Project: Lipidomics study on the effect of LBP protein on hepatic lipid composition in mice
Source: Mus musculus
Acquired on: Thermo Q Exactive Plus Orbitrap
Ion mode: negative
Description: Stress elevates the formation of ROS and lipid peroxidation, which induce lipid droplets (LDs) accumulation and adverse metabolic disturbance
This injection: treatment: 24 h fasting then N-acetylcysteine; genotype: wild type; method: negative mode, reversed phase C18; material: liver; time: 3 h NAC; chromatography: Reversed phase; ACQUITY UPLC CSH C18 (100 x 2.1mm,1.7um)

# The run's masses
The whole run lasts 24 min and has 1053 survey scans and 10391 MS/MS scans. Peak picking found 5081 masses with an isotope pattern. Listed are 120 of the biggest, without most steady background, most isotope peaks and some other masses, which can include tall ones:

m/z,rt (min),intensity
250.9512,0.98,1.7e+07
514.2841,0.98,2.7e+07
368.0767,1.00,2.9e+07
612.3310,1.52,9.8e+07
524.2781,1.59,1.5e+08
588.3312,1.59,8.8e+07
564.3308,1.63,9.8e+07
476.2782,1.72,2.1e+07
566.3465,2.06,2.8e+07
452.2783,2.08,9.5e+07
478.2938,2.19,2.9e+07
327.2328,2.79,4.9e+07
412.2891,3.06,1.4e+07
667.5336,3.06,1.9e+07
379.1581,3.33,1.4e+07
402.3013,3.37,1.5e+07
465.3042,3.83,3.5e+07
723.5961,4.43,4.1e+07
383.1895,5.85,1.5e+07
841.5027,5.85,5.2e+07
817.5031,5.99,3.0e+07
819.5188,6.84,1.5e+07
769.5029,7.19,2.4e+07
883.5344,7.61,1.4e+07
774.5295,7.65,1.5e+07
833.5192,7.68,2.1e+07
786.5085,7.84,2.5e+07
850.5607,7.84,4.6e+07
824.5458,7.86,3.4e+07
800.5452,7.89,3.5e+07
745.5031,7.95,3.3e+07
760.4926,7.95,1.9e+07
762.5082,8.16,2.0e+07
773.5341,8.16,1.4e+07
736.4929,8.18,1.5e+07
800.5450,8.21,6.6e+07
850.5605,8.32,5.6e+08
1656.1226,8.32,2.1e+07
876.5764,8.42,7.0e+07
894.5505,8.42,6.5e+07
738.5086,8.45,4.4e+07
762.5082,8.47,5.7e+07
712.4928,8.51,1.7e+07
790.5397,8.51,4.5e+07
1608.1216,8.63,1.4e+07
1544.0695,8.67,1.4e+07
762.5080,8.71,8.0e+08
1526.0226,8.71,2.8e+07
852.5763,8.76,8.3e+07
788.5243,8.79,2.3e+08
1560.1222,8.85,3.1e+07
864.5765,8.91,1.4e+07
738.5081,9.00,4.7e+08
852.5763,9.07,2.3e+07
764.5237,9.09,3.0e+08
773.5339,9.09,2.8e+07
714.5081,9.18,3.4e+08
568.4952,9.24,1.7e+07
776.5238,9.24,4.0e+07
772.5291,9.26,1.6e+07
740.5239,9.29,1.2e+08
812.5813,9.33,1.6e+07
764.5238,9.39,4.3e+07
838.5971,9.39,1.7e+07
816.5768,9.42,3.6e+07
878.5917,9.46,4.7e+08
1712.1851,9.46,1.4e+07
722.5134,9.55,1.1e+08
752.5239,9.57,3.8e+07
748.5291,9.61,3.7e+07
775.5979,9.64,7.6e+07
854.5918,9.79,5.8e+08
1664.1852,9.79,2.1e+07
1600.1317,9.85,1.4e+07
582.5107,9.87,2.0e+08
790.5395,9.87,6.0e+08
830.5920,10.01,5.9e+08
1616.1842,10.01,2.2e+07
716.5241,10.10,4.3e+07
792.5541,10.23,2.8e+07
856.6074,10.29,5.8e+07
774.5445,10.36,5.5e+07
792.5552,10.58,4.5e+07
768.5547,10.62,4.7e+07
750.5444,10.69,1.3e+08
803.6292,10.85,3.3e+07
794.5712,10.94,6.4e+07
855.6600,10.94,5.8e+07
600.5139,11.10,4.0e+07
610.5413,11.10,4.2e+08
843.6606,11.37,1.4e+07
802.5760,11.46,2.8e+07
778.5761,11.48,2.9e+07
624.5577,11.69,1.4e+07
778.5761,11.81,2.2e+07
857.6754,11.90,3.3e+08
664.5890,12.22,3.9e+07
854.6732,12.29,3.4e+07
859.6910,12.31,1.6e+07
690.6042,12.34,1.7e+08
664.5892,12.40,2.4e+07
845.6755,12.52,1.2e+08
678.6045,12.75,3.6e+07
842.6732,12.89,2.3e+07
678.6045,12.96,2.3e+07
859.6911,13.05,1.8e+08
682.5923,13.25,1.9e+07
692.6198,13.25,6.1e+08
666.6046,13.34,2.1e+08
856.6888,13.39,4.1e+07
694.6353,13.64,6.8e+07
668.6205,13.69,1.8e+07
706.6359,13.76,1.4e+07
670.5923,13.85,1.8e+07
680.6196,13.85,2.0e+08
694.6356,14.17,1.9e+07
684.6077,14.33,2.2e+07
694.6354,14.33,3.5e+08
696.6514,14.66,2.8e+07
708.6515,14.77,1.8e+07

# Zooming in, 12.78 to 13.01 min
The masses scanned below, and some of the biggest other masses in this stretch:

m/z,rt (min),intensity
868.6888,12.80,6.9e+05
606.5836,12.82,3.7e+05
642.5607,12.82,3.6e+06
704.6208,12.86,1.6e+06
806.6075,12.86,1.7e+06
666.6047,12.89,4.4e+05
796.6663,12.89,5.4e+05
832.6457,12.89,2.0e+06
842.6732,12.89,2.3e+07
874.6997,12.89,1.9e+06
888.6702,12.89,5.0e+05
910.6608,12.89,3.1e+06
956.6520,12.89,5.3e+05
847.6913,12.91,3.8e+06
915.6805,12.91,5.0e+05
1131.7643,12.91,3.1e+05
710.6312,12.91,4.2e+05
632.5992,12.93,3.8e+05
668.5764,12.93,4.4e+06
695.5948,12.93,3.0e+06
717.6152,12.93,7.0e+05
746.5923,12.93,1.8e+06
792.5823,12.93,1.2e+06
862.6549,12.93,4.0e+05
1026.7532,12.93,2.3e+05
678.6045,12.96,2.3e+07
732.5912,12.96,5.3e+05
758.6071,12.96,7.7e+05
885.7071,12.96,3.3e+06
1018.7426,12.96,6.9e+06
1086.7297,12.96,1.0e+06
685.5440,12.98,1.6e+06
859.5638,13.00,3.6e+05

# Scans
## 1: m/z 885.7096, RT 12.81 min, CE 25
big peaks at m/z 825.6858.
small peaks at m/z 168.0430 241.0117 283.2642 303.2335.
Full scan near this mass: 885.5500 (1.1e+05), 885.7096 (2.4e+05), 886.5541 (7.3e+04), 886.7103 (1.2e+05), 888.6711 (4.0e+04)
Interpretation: [M+HCOO]- of SM 44:2;O2, C49H97N2O6P (rule-based lipid annotation). Sum composition; the individual chains are not resolved.
Peak formulas, by exact mass: 168.0430 = C4H11NO4P- | 241.0117 = C6H10O8P- | 283.2642 = C18H35O2- | 303.2335 = C20H31O2- | 825.6858 = C48H94N2O6P- loss of C2H4O2

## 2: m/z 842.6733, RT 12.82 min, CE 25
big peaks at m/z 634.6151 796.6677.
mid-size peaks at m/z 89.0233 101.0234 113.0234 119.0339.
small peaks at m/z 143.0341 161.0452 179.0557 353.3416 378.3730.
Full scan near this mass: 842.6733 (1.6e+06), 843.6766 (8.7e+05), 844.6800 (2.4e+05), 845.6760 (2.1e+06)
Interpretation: Ion formula C48H92NO10-; adduct and structure open.
Peak formulas, by exact mass: 101.0234 = C4H5O3- | 113.0234 = C5H5O3- | 119.0339 = C4H7O4- | 179.0557 = C6H11O6- | 353.3416 = C23H45O2- | 378.3730 = C25H48NO- | 634.6151 = C41H80NO3- | 796.6677 = C47H90NO8- loss of CH2O2

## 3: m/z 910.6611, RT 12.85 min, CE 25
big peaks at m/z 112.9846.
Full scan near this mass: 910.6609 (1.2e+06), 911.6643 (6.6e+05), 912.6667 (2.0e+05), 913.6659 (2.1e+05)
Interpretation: Comes out with scan 2, and the two masses fit one molecule, C47H91NO8, as [M+HCOO]- there and [M+HCOO+HCOONa]- here. The ion is then C49H93NNaO12-.
Peak formulas, by exact mass: 112.9846 = C2H2NaO4-

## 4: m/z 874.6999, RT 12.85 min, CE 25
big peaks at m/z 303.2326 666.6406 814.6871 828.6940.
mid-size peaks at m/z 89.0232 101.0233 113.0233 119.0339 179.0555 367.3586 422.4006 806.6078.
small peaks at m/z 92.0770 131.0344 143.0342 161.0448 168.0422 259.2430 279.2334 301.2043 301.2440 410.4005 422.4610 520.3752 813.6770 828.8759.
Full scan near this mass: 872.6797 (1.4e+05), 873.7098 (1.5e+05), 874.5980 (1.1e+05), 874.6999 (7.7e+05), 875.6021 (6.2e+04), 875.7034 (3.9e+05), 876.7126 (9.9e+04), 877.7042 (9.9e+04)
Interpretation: Ion formula C49H96NO11-; adduct and structure open.
Peak formulas, by exact mass: 101.0233 = C4H5O3- | 119.0339 = C4H7O4- | 143.0342 = C6H7O4- | 161.0448 = C6H9O5- | 179.0555 = C6H11O6- | 259.2430 = C19H31- | 303.2326 = C20H31O2- | 367.3586 = C24H47O2- | 410.4005 = C26H52NO2- | 422.4006 = C27H52NO2- | 666.6406 = C42H84NO4- | 828.6940 = C48H94NO9- loss of CH2O2

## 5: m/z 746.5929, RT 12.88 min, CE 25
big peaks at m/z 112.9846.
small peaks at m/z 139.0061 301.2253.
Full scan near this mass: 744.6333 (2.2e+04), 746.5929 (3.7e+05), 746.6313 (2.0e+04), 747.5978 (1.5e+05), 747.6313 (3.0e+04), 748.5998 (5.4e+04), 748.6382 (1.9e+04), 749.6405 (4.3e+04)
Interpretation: Ion formula C43H81NNaO7-; adduct and structure open. This ion alone may not settle the call.
Peak formulas, by exact mass: 112.9846 = C2H2NaO4-

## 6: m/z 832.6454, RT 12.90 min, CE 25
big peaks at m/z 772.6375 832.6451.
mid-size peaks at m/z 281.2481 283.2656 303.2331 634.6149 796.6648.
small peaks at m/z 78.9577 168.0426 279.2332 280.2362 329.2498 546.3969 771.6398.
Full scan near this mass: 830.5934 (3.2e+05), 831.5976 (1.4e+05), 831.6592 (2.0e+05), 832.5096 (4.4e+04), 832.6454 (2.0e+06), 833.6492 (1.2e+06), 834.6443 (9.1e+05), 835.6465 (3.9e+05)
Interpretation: Elutes with scan 2, and together they fit one molecule, C47H91NO8, as [M+HCOO]- there and [M+Cl]- here. So this ion is probably C47H91ClNO8-.

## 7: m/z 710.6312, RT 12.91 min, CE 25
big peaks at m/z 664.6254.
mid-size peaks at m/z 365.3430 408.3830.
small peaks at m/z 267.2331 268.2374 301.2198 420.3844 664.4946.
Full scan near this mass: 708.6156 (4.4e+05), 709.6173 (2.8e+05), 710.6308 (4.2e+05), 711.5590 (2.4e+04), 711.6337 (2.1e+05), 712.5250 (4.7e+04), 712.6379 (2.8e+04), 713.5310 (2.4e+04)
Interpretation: Ion formula C43H84NO6-; adduct and structure open. Class: Sphingolipids.
Peak formulas, by exact mass: 267.2331 = C17H31O2- | 365.3430 = C24H45O2- | 420.3844 = C27H50NO2- | 664.6254 = C42H82NO4- loss of CH2O2

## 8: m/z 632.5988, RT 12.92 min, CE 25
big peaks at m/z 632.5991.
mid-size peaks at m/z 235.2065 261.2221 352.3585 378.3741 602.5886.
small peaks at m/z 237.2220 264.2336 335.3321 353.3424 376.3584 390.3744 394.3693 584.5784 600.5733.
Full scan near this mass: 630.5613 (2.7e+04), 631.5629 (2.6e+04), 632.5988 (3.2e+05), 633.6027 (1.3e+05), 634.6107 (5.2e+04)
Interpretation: Ion formula C41H78NO3-; adduct and structure open. Class: Fatty Acyls.
Peak formulas, by exact mass: 235.2065 = C16H27O- | 261.2221 = C18H29O- | 264.2336 = C17H30NO- | 335.3321 = C23H43O- | 352.3585 = C23H46NO- | 353.3424 = C23H45O2- | 376.3584 = C25H46NO- | 378.3741 = C25H48NO- | 390.3744 = C26H48NO- | 394.3693 = C25H48NO2- | 584.5784 = C40H74NO- loss of CH4O2 | 600.5733 = C40H74NO2- loss of CH4O | 602.5886 = C40H76NO2- loss of CH2O | 632.5991 = precursor

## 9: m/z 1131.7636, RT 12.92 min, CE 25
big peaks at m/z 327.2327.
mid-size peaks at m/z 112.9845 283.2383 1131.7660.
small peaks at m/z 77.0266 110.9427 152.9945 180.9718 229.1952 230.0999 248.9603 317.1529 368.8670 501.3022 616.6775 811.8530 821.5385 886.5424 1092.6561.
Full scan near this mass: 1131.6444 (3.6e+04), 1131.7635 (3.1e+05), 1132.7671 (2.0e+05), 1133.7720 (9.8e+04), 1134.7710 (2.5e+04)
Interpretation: Ion formula probably C68H108O11P-.
Peak formulas, by exact mass: 229.1952 = C17H25- | 327.2327 = C22H31O2- | 1131.7660 = precursor

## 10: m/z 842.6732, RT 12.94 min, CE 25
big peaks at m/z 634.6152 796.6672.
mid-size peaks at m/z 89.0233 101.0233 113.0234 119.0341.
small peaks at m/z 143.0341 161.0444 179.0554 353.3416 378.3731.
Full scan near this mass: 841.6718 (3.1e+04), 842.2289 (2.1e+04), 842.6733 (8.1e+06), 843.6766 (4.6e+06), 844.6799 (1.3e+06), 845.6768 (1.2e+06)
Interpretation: Ion formula C48H92NO10-; adduct and structure open.
Peak formulas, by exact mass: 113.0234 = C5H5O3- | 119.0341 = C4H7O4- | 179.0554 = C6H11O6- | 353.3416 = C23H45O2- | 634.6152 = C41H80NO3- | 796.6672 = C47H90NO8- loss of CH2O2

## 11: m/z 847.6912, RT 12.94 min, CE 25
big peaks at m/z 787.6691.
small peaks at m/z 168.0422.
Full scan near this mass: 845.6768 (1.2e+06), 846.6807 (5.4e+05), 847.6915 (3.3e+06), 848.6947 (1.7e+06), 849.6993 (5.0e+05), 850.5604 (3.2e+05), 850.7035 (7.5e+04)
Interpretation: [M+HCOO]- of SM 41:0;O2, C46H95N2O6P.
Peak formulas, by exact mass: 168.0422 = C4H11NO4P- | 787.6691 = C45H92N2O6P- loss of C2H4O2

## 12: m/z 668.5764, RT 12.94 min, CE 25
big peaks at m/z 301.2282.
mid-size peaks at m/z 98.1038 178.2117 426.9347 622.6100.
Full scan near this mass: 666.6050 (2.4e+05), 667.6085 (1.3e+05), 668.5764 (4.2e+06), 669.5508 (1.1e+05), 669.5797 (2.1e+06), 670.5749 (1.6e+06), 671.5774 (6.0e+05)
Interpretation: Comes out with scan 8, and the two masses fit one molecule, C41H79NO3, as [M-H]- there and [M+Cl]- here. That would make the ion C41H79ClNO3-.

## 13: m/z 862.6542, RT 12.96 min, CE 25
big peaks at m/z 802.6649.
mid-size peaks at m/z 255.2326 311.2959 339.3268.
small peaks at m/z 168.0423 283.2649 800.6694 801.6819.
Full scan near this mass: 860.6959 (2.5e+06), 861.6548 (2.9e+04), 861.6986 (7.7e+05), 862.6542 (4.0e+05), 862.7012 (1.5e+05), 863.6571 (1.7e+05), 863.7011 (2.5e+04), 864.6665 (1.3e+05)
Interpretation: Ion formula probably C47H93NO10P-.

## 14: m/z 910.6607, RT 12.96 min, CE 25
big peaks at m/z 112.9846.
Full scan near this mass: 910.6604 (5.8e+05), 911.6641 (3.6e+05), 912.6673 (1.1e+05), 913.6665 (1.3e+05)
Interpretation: Comes out with scan 2, and together they fit one molecule, C47H91NO8, as [M+HCOO]- there and [M+HCOO+HCOONa]- here. So this ion is probably C49H93NNaO12-.
Peak formulas, by exact mass: 112.9846 = C2H2NaO4-

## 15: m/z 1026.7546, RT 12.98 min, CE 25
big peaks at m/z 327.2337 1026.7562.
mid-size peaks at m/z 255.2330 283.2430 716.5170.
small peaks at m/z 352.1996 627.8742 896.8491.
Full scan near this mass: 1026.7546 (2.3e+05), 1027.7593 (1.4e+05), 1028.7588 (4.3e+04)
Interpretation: Ion C61H105NO9P-, likely [M-H]- of C61H106NO9P; structure open.
Peak formulas, by exact mass: 255.2330 = C16H31O2- | 283.2430 = C21H31- | 1026.7562 = precursor
Structure candidates for C61H106NO9P [M-H]-, most likely first: 28% CCC=CCC=CCC=CCC=CCC=CCC=CCCC(=O)OC(COC(=O)CCCCCCCCCCCCCCC)COP(=O)(O)OCCNC(=O)CCCCCCCCCC=CCCCCCC | 7% CCC=CCC=CCC=CCC=CCC=CCC=CCCC(=O)OCC(COP(=O)(O)OCCNC(=O)CCCCCCCCCC=CCCCCCC)OC(=O)CCCCCCCCCCCCCCC | 6% CCC=CCC=CCC=CCC=CCC=CCC=CCCC(=O)OCC(COP(=O)(O)OCCNC(=O)CCCCCCCCCCCCCCC)OC(=O)CCCCCCCC=CCCCCCCCC | 4% CCC=CCC=CCC=CCC=CCC=CCC=CCCC(=O)OCC(COP(=O)(O)OCCNC(=O)CCCCCCC)OC(=O)CCCCCCCCCCCCCCCC=CCCCCCCCC | 4% CCC=CCC=CCC=CCC=CCC=CCC=CCCC(=O)OCC(COP(=O)(O)OCCNC(=O)CCCCCCCCC)OC(=O)CCCCCCCCCCCCCC=CCCCCCCCC | 51% something else

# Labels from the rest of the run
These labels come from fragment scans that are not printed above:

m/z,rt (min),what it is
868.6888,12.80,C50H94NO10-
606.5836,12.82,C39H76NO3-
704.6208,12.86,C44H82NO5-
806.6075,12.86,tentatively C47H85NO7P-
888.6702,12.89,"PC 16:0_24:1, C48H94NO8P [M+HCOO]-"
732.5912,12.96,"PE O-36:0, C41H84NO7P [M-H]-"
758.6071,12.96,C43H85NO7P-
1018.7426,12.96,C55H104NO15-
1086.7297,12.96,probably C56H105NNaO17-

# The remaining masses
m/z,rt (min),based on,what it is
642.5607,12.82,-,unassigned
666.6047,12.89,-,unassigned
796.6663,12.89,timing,probably [M-H]- of the molecule that gives 842.6732 (C47H91NO8)
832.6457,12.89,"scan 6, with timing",probably [M+Cl]- of the molecule that gives 842.6732 (C47H91NO8)
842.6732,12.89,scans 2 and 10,"C48H92NO10-, which with 796.6663, 832.6457 and 910.6608 fits [M+HCOO]- of C47H91NO8"
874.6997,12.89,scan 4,C49H96NO11-
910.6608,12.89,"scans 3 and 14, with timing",probably [M+HCOO+HCOONa]- of the molecule that gives 842.6732 (C47H91NO8)
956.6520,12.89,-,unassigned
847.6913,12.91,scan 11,"SM 41:0;O2, C46H95N2O6P [M+HCOO]-"
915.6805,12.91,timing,probably [M+HCOO+HCOONa]- of the molecule that gives 847.6913 (SM 41:0;O2)
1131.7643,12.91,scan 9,tentatively C68H108O11P-
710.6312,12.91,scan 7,C43H84NO6-
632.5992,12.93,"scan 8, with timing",probably [M-H]- of the molecule that gives 668.5764 (tentatively C41H79NO3)
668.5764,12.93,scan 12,"tentatively C41H79ClNO3-, which with 632.5992, 678.6045 and 695.5948 fits [M+Cl]- of C41H79NO3"
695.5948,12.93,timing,probably [M+NO3]- of the molecule that gives 668.5764 (tentatively C41H79NO3)
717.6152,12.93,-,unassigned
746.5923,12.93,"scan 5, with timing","probably C43H81NNaO7-, though it may just be [M+CF3COO]- of the molecule that gives 668.5764 (tentatively C41H79NO3)"
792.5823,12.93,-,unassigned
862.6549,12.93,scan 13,tentatively C47H93NO10P-
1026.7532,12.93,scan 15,probably C61H106NO9P [M-H]-
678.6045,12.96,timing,probably [M+HCOO]- of the molecule that gives 668.5764 (tentatively C41H79NO3)
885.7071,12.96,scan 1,"SM 44:2;O2, C49H97N2O6P [M+HCOO]-"
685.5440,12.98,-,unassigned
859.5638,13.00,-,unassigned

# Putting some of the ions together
- At 12.89 min, 4 masses probably come from one molecule, C47H91NO8: 842.6732 [M+HCOO]-, 796.6663 [M-H]-, 832.6457 [M+Cl]- and 910.6608 [M+HCOO+HCOONa]-.
- At 12.91 min, 2 masses probably come from one molecule, SM 41:0;O2 (C46H95N2O6P): 847.6913 [M+HCOO]- and 915.6805 [M+HCOO+HCOONa]-.
- At 12.93 min, 4 masses probably come from one molecule, C41H79NO3: 668.5764 [M+Cl]-, 632.5992 [M-H]-, 678.6045 [M+HCOO]- and 695.5948 [M+NO3]-.